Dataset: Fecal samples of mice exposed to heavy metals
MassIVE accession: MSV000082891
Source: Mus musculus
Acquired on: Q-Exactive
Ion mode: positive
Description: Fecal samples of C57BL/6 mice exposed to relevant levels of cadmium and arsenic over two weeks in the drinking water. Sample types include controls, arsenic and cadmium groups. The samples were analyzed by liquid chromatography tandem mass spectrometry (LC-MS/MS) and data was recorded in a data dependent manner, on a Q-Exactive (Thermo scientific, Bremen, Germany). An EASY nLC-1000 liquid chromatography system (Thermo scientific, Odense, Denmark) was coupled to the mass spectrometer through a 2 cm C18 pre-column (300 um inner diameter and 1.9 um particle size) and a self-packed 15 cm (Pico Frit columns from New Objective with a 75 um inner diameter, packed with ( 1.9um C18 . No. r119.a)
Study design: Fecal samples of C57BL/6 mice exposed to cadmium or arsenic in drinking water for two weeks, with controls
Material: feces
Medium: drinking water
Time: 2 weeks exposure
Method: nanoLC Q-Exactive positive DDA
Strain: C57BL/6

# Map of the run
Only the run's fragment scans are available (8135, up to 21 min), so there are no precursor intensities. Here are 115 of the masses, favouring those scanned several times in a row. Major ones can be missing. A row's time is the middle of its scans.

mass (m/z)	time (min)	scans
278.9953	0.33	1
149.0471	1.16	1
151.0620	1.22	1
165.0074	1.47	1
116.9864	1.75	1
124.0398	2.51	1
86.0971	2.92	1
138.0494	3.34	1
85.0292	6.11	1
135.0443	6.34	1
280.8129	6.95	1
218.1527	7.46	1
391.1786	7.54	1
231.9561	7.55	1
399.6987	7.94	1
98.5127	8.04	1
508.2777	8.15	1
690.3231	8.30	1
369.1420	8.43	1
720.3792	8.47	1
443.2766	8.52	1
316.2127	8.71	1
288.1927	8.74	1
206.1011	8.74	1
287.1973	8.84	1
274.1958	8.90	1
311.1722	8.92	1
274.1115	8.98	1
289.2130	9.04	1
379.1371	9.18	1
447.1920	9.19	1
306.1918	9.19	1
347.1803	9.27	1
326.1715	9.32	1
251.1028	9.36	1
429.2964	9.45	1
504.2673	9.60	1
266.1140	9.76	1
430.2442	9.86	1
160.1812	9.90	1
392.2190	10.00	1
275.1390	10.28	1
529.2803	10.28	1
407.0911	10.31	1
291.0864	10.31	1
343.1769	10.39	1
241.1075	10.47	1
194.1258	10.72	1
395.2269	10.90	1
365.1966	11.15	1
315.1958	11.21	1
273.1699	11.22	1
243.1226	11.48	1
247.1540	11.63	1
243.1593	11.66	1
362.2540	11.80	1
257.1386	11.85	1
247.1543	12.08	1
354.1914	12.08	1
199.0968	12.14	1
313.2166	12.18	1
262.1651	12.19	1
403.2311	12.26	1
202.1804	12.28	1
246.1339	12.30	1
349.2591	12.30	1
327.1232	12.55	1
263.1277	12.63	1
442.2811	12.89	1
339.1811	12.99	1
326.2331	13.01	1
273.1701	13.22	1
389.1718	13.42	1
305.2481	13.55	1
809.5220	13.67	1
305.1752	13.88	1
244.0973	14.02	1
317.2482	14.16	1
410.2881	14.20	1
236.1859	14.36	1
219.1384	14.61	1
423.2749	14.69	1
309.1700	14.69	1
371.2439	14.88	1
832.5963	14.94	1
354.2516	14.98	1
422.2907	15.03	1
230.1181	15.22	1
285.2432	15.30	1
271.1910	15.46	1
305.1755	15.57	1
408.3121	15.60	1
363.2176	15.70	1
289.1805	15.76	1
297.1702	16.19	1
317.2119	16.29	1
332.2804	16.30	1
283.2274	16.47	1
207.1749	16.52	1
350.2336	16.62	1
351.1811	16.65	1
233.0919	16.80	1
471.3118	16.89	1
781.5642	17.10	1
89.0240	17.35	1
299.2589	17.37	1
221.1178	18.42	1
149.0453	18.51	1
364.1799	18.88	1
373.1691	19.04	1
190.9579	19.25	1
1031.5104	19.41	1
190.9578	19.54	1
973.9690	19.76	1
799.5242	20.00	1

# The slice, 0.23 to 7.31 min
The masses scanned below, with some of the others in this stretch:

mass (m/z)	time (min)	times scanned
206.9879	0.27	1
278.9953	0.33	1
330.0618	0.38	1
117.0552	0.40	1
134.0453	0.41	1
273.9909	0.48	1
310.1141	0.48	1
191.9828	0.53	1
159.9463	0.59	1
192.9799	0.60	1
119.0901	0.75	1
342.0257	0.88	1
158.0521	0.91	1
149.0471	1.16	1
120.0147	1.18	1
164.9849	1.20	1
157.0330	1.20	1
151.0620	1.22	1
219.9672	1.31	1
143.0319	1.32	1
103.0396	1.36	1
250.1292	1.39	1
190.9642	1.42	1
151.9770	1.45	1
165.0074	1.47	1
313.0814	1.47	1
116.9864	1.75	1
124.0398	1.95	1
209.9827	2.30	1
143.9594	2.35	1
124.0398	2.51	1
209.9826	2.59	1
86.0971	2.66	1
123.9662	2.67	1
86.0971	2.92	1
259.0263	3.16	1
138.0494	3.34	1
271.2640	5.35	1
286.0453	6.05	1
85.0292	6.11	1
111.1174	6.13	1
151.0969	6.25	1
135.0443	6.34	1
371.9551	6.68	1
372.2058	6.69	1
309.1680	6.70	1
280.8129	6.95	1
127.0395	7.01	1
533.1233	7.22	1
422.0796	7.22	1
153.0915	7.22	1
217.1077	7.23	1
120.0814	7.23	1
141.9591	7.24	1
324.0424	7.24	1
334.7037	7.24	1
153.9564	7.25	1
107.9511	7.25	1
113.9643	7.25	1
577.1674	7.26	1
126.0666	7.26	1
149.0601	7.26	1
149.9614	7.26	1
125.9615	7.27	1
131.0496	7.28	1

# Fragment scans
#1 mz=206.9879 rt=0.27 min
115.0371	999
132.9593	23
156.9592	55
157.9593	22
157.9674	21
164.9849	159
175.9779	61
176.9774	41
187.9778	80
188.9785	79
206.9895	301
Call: Reads as inorganic or metal-containing ion.

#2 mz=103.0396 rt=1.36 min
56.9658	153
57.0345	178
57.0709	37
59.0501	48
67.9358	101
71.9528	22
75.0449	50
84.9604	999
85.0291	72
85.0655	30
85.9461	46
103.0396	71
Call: Mass differences fit CH2O2 to 57.0345. Fragment formulas: 85.0291 C4H5O2+, 57.0345 C3H5O+. Likely formula C4H6O3 ([M+H]+, ion C4H7O3+). Much of the strong signal is not assigned to this ion.

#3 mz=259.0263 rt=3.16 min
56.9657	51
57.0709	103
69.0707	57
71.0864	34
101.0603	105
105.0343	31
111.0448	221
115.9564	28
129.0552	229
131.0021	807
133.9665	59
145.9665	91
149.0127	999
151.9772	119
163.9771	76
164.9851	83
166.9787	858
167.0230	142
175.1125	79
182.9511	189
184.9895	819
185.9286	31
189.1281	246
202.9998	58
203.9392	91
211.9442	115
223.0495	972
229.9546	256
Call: Reads as metal adduct ion.

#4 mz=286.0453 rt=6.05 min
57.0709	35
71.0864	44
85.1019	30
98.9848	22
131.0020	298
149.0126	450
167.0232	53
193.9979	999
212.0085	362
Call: Reads as metal adduct ion.

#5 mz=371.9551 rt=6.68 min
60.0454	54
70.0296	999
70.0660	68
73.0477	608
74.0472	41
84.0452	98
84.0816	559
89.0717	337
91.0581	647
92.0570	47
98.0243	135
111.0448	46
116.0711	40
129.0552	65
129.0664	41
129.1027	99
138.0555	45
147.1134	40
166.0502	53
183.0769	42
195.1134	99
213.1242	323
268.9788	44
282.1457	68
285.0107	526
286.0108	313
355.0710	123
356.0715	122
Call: By mass alone: 98.0243 C4H4NO2+, 89.0717 C3H9N2O+, 84.0816 C5H10N+, 84.0452 C4H6NO+, 70.0296 C3H4NO+. Possible markers: 84.0816 (lysine or pipecolate immonium). Formula: undetermined. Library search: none.

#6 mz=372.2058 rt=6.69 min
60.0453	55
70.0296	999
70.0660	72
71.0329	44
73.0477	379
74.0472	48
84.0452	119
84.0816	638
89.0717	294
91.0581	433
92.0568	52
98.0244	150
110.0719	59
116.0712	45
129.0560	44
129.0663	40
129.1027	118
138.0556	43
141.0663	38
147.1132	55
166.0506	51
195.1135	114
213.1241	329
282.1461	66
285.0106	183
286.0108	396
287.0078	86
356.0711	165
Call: By mass alone: 98.0244 C4H4NO2+, 89.0717 C3H9N2O+, 84.0816 C5H10N+, 84.0452 C4H6NO+, 70.0296 C3H4NO+. Possible markers: 84.0816 (lysine or pipecolate immonium). Formula: undetermined. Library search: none.

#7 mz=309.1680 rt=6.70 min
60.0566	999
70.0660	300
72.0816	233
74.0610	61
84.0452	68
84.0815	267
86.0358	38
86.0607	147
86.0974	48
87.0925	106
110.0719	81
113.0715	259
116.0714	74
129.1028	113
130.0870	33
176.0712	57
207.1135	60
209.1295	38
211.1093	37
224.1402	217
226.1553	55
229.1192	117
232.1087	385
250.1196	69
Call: Tentative composition C12H25N2O7+. The call may need more than this one scan.
Candidates for C12H24N2O7 [M+H]+, with the chance of each: fructosyl-lysine, NC(CCCCNCC(=O)C(O)C(O)C(O)CO)C(=O)O (12%); NCCCCC(NCC(=O)C(O)C(O)C(O)CO)C(=O)O (6%); not listed (82%)

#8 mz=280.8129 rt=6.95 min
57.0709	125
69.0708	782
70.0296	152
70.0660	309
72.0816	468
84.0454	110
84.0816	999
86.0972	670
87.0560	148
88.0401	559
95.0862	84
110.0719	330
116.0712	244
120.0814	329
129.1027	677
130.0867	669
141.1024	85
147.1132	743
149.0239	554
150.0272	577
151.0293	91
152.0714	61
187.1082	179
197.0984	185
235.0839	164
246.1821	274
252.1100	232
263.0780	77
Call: By mass alone: 72.0816 C4H10N+, 70.0660 C4H8N+, 70.0296 C3H4NO+, 69.0708 C5H9+, 57.0709 C4H9+. Possible markers: 70.0660 (proline immonium). Formula: undetermined. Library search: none.

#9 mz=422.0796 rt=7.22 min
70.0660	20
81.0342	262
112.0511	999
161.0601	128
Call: Candidate ion formulas, none certain: C12H16N5O12+ 0.65. If right, neutral C12H15N5O12, [M+H]+. Assuming C12H16N5O12+: peaks explained: 112.0511 C4H6N3O+, 81.0342 C5H5O+. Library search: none.

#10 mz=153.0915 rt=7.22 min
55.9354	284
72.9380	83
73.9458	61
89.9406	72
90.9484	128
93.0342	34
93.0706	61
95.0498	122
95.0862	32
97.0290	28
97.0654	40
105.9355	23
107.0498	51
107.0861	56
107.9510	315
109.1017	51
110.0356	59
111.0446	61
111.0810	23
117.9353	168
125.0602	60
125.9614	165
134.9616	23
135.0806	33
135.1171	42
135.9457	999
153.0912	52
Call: The ion is C9H13O2+. Another ion of the same compound would help confirm this. Much of the strong signal is not assigned to this ion.

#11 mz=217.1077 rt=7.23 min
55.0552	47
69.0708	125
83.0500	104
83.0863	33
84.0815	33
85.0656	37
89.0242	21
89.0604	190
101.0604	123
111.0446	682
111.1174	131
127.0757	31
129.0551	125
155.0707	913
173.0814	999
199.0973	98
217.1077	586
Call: Fragments: 173.0814 C8H13O4+, 155.0707 C8H11O3+, 111.0446 C6H7O2+, 89.0604 C4H9O2+. [M+H]+ of C10H16O5; best candidate, uncertain: Lactone G (AA-DEG), O=C1CCCCC(=O)OCCOCCO1.
Candidates for C10H16O5 [M+H]+, with the chance of each: Lactone G (AA-DEG), O=C1CCCCC(=O)OCCOCCO1 (61%); not listed (39%)

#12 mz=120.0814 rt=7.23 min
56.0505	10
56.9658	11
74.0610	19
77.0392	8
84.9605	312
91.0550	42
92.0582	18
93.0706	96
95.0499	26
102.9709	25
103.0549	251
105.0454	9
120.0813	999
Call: Mass differences fit NH3 to 103.0549, HCN to 93.0706. Fragments: 103.0549 C8H7+, 93.0706 C7H9+, 91.0550 C7H7+. The ion is C8H10N+.

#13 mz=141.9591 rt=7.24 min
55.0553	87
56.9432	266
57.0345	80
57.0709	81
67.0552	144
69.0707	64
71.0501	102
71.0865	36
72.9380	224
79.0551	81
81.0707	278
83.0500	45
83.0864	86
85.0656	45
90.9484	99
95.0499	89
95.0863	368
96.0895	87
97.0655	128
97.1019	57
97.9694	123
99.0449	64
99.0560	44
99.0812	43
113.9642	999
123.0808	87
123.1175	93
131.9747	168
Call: Probably not a sample metabolite as such: iron adduct ion, FeC3H4NO2+.

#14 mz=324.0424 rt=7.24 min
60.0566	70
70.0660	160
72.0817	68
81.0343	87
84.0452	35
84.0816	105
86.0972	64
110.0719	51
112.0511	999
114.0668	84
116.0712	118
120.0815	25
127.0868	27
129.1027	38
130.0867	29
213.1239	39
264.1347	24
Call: Fragments: 112.0511 C4H6N3O+, 70.0660 C4H8N+. Likely Nc1ccn(C2CC(O)C(COP(O)(O)=S)O2)c(=O)n1 (C9H14N3O6PS, [M+H]+).

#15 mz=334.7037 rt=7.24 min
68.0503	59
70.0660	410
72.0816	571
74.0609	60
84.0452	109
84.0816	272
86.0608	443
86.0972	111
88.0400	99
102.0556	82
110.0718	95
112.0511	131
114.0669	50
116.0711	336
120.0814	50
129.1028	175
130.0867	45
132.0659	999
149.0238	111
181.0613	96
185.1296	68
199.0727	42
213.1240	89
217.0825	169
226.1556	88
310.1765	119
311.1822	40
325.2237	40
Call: By mass alone: 132.0659 C5H10NO3+, 116.0711 C5H10NO2+, 86.0608 C4H8NO+, 72.0816 C4H10N+, 70.0660 C4H8N+. Possible markers: 70.0660 (proline immonium). Formula: undetermined. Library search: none.

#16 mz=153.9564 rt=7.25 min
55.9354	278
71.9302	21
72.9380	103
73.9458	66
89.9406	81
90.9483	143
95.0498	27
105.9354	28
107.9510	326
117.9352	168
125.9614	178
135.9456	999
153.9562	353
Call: Probably not a sample metabolite as such: iron adduct ion, FeC2H5NO2Na+.

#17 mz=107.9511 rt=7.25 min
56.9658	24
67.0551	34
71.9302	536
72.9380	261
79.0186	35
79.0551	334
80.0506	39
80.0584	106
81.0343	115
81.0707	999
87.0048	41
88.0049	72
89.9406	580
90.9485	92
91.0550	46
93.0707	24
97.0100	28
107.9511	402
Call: Probably not a sample metabolite as such: iron adduct ion, FeH4O3+.

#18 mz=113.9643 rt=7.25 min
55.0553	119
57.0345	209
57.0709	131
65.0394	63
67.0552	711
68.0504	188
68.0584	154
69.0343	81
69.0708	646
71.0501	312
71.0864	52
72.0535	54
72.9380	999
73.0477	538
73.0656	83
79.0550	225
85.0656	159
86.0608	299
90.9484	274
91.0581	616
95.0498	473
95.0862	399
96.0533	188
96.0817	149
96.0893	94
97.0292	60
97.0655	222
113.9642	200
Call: Probably not a sample metabolite as such: iron adduct ion, FeC2H4NO+. This scan alone may not settle the call.

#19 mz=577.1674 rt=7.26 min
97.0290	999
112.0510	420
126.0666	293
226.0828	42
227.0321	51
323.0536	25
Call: Candidate ion formulas, none certain: C18H35N4O13P2+ 0.52. Assuming C18H35N4O13P2+: assigned product ions: 126.0666 C5H8N3O+, 112.0510 C4H6N3O+, 97.0290 C5H5O2+. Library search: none.

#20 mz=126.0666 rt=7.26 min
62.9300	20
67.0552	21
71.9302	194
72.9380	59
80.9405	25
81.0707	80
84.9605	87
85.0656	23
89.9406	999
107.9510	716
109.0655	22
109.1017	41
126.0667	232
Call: Tentative composition C5H8N3O+. Much of the strong signal is not assigned to this ion.

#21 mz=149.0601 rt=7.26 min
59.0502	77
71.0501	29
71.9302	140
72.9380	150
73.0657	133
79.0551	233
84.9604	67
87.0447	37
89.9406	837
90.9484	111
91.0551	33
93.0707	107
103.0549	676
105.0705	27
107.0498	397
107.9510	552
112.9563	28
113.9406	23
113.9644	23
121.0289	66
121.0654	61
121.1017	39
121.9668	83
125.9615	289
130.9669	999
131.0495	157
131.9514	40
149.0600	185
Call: Mass differences fit H2O to 131.0495, C2H2O to 107.0498, CH2O2 to 103.0549. Fragments: 131.0495 C9H7O+, 107.0498 C7H7O+, 103.0549 C8H7+, 79.0551 C6H7+. Likely formula C9H8O2 ([M+H]+, ion C9H9O2+).

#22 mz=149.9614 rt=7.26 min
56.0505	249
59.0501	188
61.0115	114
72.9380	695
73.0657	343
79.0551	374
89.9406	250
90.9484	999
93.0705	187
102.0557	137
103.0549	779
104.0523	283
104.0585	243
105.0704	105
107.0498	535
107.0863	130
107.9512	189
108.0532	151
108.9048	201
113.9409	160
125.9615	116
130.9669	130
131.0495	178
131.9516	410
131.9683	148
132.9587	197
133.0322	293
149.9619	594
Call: Probably not a sample metabolite as such: iron adduct ion, FeC2H6O4+.

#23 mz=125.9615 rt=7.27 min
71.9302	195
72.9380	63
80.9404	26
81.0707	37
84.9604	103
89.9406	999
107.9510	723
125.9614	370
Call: Reads as inorganic or metal-containing ion.

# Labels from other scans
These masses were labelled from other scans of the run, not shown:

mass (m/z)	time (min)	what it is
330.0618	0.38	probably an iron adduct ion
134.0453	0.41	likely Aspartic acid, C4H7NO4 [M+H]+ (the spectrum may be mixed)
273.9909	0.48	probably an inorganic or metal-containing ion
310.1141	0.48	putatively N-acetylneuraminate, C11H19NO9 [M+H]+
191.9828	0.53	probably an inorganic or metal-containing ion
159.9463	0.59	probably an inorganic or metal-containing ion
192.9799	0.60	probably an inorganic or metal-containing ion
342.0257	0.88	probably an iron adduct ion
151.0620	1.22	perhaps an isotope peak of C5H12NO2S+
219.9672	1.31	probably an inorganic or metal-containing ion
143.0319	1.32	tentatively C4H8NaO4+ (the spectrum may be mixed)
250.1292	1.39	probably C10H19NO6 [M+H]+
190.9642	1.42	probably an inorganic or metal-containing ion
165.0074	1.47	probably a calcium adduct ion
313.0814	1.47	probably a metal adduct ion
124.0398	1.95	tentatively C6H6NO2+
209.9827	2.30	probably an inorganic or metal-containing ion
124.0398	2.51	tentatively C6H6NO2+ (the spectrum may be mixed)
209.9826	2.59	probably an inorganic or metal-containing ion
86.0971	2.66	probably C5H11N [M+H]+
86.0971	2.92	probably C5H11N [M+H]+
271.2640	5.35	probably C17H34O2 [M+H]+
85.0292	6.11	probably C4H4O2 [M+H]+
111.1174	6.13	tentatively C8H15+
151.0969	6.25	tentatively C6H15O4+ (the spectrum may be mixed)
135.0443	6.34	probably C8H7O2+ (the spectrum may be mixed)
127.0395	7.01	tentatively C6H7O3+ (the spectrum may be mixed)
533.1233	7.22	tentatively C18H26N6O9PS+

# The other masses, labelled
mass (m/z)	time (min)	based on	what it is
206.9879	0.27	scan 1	probably an inorganic or metal-containing ion
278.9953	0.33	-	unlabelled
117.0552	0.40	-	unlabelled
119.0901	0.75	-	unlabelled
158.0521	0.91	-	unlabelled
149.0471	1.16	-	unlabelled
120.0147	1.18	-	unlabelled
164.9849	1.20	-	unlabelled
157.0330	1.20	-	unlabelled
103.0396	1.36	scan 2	probably C4H6O3 [M+H]+ (the spectrum may be mixed)
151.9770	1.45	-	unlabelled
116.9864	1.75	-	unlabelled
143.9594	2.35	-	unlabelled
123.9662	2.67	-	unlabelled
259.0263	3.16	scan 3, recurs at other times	probably a metal adduct ion (perhaps background, or a peak's tail)
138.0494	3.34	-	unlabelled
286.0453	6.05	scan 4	probably a metal adduct ion
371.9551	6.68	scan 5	unlabelled
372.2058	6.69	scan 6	unlabelled
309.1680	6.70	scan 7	tentatively C12H25N2O7+
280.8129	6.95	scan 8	unlabelled
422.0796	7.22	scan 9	unlabelled
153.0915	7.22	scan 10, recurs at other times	probably C9H13O2+ (the spectrum may be mixed) (perhaps background, or a peak's tail)
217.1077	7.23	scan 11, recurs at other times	tentatively Lactone G (AA-DEG), C10H16O5 [M+H]+, usually a lab contaminant (perhaps background, or a peak's tail)
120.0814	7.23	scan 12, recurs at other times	C8H10N+ (perhaps background, or a peak's tail)
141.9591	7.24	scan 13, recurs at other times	probably an iron adduct ion (perhaps background, or a peak's tail)
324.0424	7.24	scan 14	likely Nc1ccn(C2CC(O)C(COP(O)(O)=S)O2)c(=O)n1, C9H14N3O6PS [M+H]+
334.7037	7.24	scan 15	unlabelled
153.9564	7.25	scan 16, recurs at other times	probably an iron adduct ion (perhaps background, or a peak's tail)
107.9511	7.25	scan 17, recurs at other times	probably an iron adduct ion (perhaps background, or a peak's tail)
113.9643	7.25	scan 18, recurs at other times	probably an iron adduct ion (perhaps background, or a peak's tail)
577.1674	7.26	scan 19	unlabelled
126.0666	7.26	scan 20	tentatively C5H8N3O+ (the spectrum may be mixed)
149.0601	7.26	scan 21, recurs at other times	probably C9H8O2 [M+H]+ (perhaps background, or a peak's tail)
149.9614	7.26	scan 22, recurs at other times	probably an iron adduct ion (perhaps background, or a peak's tail)
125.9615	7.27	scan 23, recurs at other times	probably an inorganic or metal-containing ion (perhaps background, or a peak's tail)
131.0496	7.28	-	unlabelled